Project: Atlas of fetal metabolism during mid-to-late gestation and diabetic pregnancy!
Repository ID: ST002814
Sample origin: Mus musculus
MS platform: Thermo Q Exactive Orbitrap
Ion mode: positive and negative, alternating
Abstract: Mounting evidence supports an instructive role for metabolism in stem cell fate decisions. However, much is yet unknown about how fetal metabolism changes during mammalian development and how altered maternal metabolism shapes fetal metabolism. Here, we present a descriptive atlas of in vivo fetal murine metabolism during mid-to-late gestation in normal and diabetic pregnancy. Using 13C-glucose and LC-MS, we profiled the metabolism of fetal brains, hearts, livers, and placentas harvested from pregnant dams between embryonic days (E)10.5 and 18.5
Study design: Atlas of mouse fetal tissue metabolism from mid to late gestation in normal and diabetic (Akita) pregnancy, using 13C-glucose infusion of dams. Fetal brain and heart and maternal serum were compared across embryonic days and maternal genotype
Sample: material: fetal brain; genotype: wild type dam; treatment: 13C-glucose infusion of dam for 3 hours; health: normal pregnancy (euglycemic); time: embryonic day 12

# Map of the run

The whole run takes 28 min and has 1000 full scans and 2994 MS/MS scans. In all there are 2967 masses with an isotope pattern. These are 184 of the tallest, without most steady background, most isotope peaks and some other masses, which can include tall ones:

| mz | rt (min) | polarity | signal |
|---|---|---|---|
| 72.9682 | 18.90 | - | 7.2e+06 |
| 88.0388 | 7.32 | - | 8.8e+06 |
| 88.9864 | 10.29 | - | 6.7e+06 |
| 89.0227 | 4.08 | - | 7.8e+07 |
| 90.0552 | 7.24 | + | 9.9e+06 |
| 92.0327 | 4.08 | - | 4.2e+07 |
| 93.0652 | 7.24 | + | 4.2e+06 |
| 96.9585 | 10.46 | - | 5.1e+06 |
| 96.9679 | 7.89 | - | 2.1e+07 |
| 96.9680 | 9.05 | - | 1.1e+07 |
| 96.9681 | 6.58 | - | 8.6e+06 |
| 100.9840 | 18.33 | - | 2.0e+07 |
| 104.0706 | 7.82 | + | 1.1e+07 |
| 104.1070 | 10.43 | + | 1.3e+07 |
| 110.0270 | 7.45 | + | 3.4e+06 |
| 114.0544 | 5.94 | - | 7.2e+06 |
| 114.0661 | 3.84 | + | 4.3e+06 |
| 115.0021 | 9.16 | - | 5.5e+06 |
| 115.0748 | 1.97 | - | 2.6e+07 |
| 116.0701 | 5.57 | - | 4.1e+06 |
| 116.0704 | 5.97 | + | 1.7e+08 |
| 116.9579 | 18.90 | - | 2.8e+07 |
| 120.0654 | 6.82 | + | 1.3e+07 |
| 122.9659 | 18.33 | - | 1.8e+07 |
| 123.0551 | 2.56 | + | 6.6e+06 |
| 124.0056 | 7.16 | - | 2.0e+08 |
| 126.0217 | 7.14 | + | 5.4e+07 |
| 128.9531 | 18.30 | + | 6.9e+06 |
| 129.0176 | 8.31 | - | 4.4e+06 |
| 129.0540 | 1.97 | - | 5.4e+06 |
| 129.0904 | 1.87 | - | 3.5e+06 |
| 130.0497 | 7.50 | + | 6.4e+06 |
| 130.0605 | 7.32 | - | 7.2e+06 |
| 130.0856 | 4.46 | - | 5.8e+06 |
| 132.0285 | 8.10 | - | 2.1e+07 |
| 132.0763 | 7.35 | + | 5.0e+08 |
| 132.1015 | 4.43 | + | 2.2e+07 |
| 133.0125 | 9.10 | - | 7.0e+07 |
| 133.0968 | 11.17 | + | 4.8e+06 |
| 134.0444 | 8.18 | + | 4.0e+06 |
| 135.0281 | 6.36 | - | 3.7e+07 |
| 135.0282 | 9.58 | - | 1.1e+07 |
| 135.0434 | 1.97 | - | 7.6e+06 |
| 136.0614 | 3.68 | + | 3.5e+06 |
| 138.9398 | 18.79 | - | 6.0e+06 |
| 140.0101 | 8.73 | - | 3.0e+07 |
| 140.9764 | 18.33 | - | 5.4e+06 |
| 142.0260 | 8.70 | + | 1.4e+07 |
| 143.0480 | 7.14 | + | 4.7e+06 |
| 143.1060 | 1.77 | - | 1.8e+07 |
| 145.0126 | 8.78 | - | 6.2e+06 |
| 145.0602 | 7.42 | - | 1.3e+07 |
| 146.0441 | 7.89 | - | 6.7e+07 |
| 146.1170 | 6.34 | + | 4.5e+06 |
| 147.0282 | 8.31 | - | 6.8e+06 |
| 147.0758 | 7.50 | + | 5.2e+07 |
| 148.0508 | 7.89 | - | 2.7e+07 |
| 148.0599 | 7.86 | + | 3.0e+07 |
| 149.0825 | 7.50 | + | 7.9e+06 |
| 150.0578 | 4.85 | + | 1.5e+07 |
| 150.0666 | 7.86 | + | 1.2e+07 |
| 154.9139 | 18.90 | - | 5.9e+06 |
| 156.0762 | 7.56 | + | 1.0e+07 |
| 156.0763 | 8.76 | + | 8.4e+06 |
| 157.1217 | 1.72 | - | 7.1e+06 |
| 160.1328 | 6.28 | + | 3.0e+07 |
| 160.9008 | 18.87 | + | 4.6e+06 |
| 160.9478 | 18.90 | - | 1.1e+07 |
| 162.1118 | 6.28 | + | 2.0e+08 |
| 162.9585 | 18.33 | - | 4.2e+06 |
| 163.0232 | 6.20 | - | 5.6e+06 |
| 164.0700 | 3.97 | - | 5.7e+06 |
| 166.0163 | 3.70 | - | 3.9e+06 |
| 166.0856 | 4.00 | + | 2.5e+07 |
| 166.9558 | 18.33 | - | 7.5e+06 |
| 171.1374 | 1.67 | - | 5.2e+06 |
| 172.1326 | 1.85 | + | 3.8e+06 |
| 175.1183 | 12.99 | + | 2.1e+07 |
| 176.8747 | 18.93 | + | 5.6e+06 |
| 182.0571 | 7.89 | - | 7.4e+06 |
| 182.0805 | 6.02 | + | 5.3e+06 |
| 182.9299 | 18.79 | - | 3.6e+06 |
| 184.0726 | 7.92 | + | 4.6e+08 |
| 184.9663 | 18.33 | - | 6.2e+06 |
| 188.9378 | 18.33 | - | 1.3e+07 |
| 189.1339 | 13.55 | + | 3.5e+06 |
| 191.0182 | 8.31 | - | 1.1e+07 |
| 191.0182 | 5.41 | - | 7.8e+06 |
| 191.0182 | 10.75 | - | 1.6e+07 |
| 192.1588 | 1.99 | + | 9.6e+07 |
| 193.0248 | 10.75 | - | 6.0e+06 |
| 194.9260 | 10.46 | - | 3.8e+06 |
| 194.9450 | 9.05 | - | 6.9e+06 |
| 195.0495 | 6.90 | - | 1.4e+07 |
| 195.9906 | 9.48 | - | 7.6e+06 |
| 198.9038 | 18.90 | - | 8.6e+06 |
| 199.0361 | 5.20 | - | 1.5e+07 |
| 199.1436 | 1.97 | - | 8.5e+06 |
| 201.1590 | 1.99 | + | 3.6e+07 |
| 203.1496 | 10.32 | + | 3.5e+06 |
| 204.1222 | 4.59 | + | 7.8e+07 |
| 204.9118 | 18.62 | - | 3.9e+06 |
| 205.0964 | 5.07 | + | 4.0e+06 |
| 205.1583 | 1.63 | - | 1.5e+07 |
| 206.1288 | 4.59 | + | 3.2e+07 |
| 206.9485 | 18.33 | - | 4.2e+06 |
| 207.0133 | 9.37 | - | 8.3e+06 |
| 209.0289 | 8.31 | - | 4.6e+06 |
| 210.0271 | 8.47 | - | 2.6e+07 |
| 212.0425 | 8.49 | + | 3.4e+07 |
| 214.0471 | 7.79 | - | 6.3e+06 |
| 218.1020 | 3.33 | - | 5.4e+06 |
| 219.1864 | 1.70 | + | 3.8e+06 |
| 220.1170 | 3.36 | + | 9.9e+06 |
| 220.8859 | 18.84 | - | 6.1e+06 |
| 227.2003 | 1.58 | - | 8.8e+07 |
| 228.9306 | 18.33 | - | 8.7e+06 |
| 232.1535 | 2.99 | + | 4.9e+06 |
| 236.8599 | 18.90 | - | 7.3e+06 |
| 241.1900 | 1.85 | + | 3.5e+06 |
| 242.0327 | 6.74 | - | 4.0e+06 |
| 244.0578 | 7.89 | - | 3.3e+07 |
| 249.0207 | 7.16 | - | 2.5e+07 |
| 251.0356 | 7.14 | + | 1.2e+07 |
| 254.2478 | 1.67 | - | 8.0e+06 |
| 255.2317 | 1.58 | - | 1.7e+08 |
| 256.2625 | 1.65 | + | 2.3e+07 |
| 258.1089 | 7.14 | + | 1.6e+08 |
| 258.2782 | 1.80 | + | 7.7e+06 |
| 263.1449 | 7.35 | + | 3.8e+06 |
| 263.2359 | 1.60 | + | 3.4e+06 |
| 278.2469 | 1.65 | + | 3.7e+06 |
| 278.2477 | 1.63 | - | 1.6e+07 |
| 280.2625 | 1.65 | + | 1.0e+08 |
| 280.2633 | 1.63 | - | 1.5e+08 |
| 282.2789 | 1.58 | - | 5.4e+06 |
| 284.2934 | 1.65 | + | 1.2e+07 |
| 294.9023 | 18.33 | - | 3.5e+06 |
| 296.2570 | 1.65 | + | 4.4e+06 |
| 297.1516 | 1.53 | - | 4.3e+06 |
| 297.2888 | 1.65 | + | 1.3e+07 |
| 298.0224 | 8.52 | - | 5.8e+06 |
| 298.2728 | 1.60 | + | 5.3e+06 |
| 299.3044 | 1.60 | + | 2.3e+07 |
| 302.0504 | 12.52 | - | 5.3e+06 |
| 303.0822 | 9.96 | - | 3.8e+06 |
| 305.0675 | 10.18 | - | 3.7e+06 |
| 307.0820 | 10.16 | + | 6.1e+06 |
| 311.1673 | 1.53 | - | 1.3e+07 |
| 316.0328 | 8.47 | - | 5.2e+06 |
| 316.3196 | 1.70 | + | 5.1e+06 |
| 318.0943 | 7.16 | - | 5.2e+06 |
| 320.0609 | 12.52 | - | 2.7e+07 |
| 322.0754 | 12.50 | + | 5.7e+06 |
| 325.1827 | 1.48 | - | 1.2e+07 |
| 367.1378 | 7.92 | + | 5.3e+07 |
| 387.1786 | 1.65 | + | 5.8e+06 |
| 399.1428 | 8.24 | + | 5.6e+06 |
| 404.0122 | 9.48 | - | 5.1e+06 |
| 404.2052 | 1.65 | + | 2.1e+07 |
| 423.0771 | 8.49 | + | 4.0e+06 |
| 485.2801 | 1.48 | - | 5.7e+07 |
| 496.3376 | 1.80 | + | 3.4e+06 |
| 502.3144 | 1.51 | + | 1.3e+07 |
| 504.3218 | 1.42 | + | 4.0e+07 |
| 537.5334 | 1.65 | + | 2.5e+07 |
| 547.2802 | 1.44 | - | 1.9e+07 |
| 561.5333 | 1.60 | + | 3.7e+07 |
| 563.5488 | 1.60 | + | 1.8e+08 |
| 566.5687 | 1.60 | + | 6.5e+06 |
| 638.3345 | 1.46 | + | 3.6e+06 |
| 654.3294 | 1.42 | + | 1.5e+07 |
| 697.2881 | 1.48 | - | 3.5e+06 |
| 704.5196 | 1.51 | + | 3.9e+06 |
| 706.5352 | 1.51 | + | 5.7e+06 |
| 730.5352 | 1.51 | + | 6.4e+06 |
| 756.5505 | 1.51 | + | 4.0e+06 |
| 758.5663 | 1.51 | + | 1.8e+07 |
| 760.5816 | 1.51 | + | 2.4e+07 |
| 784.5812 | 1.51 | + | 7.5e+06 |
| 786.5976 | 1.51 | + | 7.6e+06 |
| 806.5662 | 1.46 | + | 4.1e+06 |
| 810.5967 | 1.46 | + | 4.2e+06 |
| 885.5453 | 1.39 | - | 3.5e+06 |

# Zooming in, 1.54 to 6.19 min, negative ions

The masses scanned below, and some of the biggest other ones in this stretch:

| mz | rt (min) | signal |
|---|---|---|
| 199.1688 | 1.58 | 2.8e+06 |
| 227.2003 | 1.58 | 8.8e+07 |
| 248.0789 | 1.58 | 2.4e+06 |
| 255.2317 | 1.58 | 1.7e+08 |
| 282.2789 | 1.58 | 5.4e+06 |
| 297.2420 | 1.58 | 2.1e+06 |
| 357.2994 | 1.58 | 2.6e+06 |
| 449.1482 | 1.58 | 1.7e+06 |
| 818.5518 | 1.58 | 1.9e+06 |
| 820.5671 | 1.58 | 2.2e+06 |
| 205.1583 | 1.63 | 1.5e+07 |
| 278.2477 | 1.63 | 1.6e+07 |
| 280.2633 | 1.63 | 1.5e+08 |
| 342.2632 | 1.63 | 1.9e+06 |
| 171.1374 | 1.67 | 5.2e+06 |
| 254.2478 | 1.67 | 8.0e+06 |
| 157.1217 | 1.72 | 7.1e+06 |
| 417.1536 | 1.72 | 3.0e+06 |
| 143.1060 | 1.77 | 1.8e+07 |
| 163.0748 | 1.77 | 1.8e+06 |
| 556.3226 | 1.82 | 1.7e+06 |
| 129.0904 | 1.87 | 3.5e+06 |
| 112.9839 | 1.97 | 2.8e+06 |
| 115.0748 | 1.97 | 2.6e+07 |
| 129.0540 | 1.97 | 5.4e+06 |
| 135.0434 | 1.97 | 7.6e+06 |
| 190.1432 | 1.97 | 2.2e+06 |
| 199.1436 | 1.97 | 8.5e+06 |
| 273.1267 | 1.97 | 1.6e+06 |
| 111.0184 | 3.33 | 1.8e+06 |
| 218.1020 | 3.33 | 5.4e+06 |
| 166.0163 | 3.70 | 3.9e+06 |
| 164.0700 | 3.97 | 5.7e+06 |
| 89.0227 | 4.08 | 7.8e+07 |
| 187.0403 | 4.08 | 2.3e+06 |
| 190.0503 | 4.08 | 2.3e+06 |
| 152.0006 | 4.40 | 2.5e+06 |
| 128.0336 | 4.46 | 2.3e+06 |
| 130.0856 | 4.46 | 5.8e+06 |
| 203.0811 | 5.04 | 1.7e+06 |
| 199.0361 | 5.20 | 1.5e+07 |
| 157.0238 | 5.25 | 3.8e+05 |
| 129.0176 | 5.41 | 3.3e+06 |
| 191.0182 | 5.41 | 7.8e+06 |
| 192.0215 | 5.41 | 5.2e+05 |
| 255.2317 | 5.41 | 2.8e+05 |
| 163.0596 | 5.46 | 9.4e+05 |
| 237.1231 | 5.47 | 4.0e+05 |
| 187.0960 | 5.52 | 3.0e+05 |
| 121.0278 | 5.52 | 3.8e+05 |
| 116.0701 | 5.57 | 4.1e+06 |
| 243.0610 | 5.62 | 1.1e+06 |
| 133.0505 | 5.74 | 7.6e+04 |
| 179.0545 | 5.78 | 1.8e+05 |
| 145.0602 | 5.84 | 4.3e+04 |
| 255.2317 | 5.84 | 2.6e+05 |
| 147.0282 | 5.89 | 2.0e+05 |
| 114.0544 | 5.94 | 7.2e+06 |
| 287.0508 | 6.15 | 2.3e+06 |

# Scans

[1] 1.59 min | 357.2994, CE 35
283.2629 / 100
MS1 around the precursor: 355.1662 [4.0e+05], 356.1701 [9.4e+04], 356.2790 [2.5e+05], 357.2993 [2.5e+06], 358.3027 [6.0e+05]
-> Ion formula C21H41O4-; adduct and structure open. (p = 1.00)

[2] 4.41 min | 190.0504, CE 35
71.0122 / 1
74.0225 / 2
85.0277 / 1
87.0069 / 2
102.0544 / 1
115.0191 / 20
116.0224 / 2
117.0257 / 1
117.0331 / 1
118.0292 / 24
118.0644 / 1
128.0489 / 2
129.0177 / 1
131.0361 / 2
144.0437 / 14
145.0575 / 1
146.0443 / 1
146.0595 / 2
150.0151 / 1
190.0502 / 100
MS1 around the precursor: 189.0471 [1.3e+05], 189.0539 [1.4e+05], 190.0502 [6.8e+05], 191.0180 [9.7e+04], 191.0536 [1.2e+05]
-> Ion formula C10H8NO3-; adduct and structure open. (p = 0.99)

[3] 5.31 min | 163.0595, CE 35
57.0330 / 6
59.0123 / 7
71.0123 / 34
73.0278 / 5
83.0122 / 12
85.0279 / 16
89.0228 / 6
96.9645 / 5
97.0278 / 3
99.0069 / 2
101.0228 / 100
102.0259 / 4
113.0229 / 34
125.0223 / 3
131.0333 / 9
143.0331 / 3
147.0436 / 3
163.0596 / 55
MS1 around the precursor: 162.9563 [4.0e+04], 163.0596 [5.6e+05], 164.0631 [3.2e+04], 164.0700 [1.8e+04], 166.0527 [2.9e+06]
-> Ion formula C6H11O5-; adduct and structure open. Much of the strong signal is not assigned to this ion.

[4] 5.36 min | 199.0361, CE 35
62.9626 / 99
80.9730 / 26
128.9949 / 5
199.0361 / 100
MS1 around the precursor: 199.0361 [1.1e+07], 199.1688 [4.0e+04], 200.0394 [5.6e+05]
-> Tentative composition C5H12O6P-. Much of the strong signal is not assigned to this ion.

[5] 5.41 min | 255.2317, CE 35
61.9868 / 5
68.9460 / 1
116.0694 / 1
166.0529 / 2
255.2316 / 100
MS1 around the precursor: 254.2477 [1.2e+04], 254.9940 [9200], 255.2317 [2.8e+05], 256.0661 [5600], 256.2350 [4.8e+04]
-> Ion formula C16H31O2-; adduct and structure open.

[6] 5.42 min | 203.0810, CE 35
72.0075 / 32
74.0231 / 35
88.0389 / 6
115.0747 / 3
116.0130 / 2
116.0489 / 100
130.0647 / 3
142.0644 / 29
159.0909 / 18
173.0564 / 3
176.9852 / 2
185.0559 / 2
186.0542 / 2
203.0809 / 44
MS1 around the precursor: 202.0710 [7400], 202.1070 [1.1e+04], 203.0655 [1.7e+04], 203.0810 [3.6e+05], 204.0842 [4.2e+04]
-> Mass differences fit CO2 to 159.0909. Tentative composition C11H11N2O2-. The call may need more than this one scan. Much of the strong signal is not assigned to this ion.

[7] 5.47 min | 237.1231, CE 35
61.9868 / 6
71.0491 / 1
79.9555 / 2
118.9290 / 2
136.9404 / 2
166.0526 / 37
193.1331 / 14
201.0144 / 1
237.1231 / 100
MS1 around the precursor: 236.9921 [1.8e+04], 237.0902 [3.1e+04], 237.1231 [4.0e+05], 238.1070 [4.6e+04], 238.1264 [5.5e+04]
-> Mass differences fit CO2 to 193.1331. Tentative composition C12H17N2O3-. This scan alone may not settle the call.

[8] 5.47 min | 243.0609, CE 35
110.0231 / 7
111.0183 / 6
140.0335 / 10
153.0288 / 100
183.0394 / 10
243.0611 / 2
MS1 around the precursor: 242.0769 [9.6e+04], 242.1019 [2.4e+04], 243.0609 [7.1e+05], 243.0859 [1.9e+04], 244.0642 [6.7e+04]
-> C9H12N2O6, seen as [M-H]-; assigned to Pseudouridine, O=c1[nH]cc(C2OC(CO)C(O)C2O)c(=O)[nH]1.

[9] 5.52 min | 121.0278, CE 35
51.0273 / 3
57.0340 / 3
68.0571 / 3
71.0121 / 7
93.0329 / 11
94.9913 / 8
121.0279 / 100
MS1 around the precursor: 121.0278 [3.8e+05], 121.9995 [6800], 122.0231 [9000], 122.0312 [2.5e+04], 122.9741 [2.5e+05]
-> Mass differences fit CO to 93.0329. Fragments with one fitting formula: 57.0340 C3H5O-.

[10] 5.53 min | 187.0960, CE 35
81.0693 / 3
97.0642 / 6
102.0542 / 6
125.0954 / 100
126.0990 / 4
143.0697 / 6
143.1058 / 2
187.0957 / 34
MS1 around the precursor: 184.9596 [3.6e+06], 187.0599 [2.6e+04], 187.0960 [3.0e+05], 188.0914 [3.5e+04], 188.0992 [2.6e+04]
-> Ion formula C9H15O4-; adduct and structure open. This scan alone may not settle the call. Much of the strong signal is not assigned to this ion.

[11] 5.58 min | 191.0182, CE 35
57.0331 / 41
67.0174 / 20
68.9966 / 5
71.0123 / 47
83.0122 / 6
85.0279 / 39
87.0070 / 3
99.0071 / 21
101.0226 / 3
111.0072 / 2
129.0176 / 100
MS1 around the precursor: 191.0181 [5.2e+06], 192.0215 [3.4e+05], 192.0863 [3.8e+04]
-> Ion formula C6H7O7-; adduct and structure open. Much of the strong signal is not assigned to this ion.

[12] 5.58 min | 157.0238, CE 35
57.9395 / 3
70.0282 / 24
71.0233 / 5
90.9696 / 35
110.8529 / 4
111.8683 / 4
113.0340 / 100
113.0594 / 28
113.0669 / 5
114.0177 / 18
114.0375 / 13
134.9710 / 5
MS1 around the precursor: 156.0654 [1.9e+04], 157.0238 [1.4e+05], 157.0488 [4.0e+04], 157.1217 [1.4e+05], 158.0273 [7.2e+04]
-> Mass differences fit CO2 to 113.0340. The spectrum may be mixed.

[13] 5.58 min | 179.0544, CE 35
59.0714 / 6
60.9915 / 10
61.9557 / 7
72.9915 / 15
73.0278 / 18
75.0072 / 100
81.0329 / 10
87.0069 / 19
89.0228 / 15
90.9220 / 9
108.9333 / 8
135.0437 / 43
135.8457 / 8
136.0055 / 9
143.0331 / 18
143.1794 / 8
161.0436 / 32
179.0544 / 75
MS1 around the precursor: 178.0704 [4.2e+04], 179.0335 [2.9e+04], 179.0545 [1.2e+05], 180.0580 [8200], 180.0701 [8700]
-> Mass differences fit H2O to 161.0436, 2 H2O to 143.0331. Ion formula C6H11O6-; adduct and structure open. This scan alone may not settle the call. Much of the strong signal is not assigned to this ion.

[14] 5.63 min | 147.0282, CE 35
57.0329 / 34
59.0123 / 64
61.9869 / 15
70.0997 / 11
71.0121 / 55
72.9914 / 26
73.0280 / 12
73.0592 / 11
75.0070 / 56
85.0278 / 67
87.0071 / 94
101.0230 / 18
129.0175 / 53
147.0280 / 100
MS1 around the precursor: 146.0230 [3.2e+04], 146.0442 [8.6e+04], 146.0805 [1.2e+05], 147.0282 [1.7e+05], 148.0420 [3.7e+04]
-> Mass differences fit H2O to 129.0175, CH2O2 to 101.0230, C2H4O2 to 87.0071, C2H2O3 to 73.0280.

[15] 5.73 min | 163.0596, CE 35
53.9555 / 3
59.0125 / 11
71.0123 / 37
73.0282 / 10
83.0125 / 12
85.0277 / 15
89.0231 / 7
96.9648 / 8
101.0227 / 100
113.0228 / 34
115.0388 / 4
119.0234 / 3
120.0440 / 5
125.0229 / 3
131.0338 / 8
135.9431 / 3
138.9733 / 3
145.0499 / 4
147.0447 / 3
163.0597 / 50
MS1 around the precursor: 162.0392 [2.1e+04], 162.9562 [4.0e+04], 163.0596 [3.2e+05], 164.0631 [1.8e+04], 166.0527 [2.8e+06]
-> Ion formula C6H11O5-; adduct and structure open. Much of the strong signal is not assigned to this ion.

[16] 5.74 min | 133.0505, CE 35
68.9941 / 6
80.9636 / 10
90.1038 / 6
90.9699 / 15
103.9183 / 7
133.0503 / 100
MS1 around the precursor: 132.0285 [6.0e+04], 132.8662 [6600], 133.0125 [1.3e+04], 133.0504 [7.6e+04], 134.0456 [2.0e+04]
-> Tentative composition C5H9O4-.

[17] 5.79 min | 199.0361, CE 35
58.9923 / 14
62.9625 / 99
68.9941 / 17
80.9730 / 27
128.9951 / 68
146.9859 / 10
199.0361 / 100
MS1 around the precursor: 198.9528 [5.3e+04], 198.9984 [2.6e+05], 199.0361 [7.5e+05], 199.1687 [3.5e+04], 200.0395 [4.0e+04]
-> Assigned ions: 146.9859 C4H4O4P-, 128.9951 CH6O5P-. Tentative composition C5H12O6P-.

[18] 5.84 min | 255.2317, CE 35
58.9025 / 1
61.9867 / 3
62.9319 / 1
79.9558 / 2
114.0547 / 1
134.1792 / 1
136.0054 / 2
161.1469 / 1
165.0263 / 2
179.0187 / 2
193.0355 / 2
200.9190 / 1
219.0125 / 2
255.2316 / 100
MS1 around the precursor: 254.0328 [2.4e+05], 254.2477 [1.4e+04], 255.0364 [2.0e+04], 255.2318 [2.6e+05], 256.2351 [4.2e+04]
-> Tentative composition C16H31O2-.

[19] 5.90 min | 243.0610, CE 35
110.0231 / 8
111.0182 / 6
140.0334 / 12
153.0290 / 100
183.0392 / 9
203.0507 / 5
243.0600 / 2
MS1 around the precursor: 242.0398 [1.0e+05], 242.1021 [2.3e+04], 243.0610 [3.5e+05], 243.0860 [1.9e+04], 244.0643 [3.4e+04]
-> [M-H]-, C9H12N2O6, O=c1[nH]cc(C2OC(CO)C(O)C2O)c(=O)[nH]1, Pseudouridine [level 2]. Class: Nucleoside and nucleotide analogues.

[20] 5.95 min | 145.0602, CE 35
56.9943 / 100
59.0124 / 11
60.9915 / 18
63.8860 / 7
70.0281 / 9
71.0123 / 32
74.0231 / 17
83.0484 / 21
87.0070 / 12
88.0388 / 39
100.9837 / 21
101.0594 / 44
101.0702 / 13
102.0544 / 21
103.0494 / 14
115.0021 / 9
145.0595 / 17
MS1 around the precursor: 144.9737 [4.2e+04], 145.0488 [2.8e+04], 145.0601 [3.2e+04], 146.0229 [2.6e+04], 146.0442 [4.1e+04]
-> Unassigned. The spectrum may be mixed.

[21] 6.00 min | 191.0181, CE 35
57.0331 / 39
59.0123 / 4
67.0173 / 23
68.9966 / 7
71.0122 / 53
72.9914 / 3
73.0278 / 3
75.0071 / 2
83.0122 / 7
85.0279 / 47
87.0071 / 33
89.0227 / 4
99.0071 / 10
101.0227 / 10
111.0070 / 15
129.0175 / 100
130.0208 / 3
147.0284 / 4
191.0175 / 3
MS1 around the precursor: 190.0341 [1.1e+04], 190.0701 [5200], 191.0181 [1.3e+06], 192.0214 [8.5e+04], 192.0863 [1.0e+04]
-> Ion formula C6H7O7-; adduct and structure open. Much of the strong signal is not assigned to this ion.

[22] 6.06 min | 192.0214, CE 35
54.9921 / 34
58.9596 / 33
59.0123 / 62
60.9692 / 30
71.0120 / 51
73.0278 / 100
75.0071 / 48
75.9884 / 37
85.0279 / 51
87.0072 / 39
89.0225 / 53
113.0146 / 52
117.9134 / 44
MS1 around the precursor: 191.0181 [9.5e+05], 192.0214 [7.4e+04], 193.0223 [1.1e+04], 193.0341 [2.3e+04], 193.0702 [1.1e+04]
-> Tentative composition C6H7O7-. What was isolated is the M+1 isotope of that ion.

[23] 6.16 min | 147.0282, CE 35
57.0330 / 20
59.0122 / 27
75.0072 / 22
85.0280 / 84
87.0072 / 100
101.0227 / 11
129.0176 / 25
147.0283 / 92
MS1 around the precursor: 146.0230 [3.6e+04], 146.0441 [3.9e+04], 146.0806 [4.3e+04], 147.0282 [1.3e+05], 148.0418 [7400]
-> Mass differences fit H2O to 129.0176, CH2O2 to 101.0227, C2H4O2 to 87.0072. Ion formula C5H7O5-; adduct and structure open. Much of the strong signal is not assigned to this ion.

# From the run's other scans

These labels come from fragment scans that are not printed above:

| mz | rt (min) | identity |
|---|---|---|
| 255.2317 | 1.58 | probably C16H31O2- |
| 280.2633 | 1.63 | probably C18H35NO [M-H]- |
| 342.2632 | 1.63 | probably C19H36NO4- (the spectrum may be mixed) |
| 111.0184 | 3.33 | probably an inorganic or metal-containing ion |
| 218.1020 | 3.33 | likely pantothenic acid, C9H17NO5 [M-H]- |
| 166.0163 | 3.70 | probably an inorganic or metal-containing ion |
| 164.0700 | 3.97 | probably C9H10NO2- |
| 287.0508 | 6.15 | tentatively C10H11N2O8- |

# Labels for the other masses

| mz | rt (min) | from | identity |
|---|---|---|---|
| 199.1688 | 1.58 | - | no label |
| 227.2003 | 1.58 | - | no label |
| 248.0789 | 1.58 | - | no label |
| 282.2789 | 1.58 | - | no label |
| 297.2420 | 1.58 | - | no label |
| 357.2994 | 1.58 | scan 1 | C21H41O4- |
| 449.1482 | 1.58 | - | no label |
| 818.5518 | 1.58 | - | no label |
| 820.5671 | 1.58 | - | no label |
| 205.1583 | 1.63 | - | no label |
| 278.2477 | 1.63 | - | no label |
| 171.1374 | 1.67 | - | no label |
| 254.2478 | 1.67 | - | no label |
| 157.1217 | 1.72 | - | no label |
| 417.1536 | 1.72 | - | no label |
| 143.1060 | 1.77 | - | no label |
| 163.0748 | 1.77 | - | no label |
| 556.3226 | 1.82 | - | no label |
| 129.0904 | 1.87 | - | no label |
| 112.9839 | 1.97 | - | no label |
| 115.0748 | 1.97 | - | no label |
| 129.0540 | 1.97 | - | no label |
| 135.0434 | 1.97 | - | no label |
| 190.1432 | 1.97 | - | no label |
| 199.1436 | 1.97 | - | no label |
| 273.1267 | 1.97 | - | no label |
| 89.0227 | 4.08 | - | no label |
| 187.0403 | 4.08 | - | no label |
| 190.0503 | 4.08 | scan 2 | C10H8NO3- |
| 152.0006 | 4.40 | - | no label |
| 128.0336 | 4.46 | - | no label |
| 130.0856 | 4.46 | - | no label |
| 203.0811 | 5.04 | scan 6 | tentatively C11H11N2O2- (the spectrum may be mixed) |
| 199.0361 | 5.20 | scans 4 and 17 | tentatively C5H12O6P- (the spectrum may be mixed) |
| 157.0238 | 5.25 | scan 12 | no label |
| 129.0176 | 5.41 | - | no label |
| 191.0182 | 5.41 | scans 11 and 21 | probably C6H7O7- (the spectrum may be mixed) |
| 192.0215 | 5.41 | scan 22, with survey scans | probably an isotope peak of 191.0182 |
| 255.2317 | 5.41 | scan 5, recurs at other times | probably C16H31O2- (perhaps background, or a peak's tail) |
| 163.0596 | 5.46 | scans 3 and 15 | probably C6H11O5- (the spectrum may be mixed) |
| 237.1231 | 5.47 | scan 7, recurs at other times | tentatively C12H17N2O3- (perhaps background, or a peak's tail) |
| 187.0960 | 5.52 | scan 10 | probably C9H15O4- (the spectrum may be mixed) |
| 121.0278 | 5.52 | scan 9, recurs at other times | no label (perhaps background, or a peak's tail) |
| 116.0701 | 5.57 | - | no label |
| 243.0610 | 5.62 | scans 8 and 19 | likely Pseudouridine, C9H12N2O6 [M-H]- |
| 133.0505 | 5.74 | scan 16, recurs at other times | tentatively C5H9O4- (perhaps background, or a peak's tail) |
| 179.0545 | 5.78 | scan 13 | probably C6H11O6- (the spectrum may be mixed) |
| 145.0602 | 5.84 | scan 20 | no label |
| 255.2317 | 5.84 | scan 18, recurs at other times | tentatively C16H31O2- (perhaps background, or a peak's tail) |
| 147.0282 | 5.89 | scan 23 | probably C5H7O5- (the spectrum may be mixed) |
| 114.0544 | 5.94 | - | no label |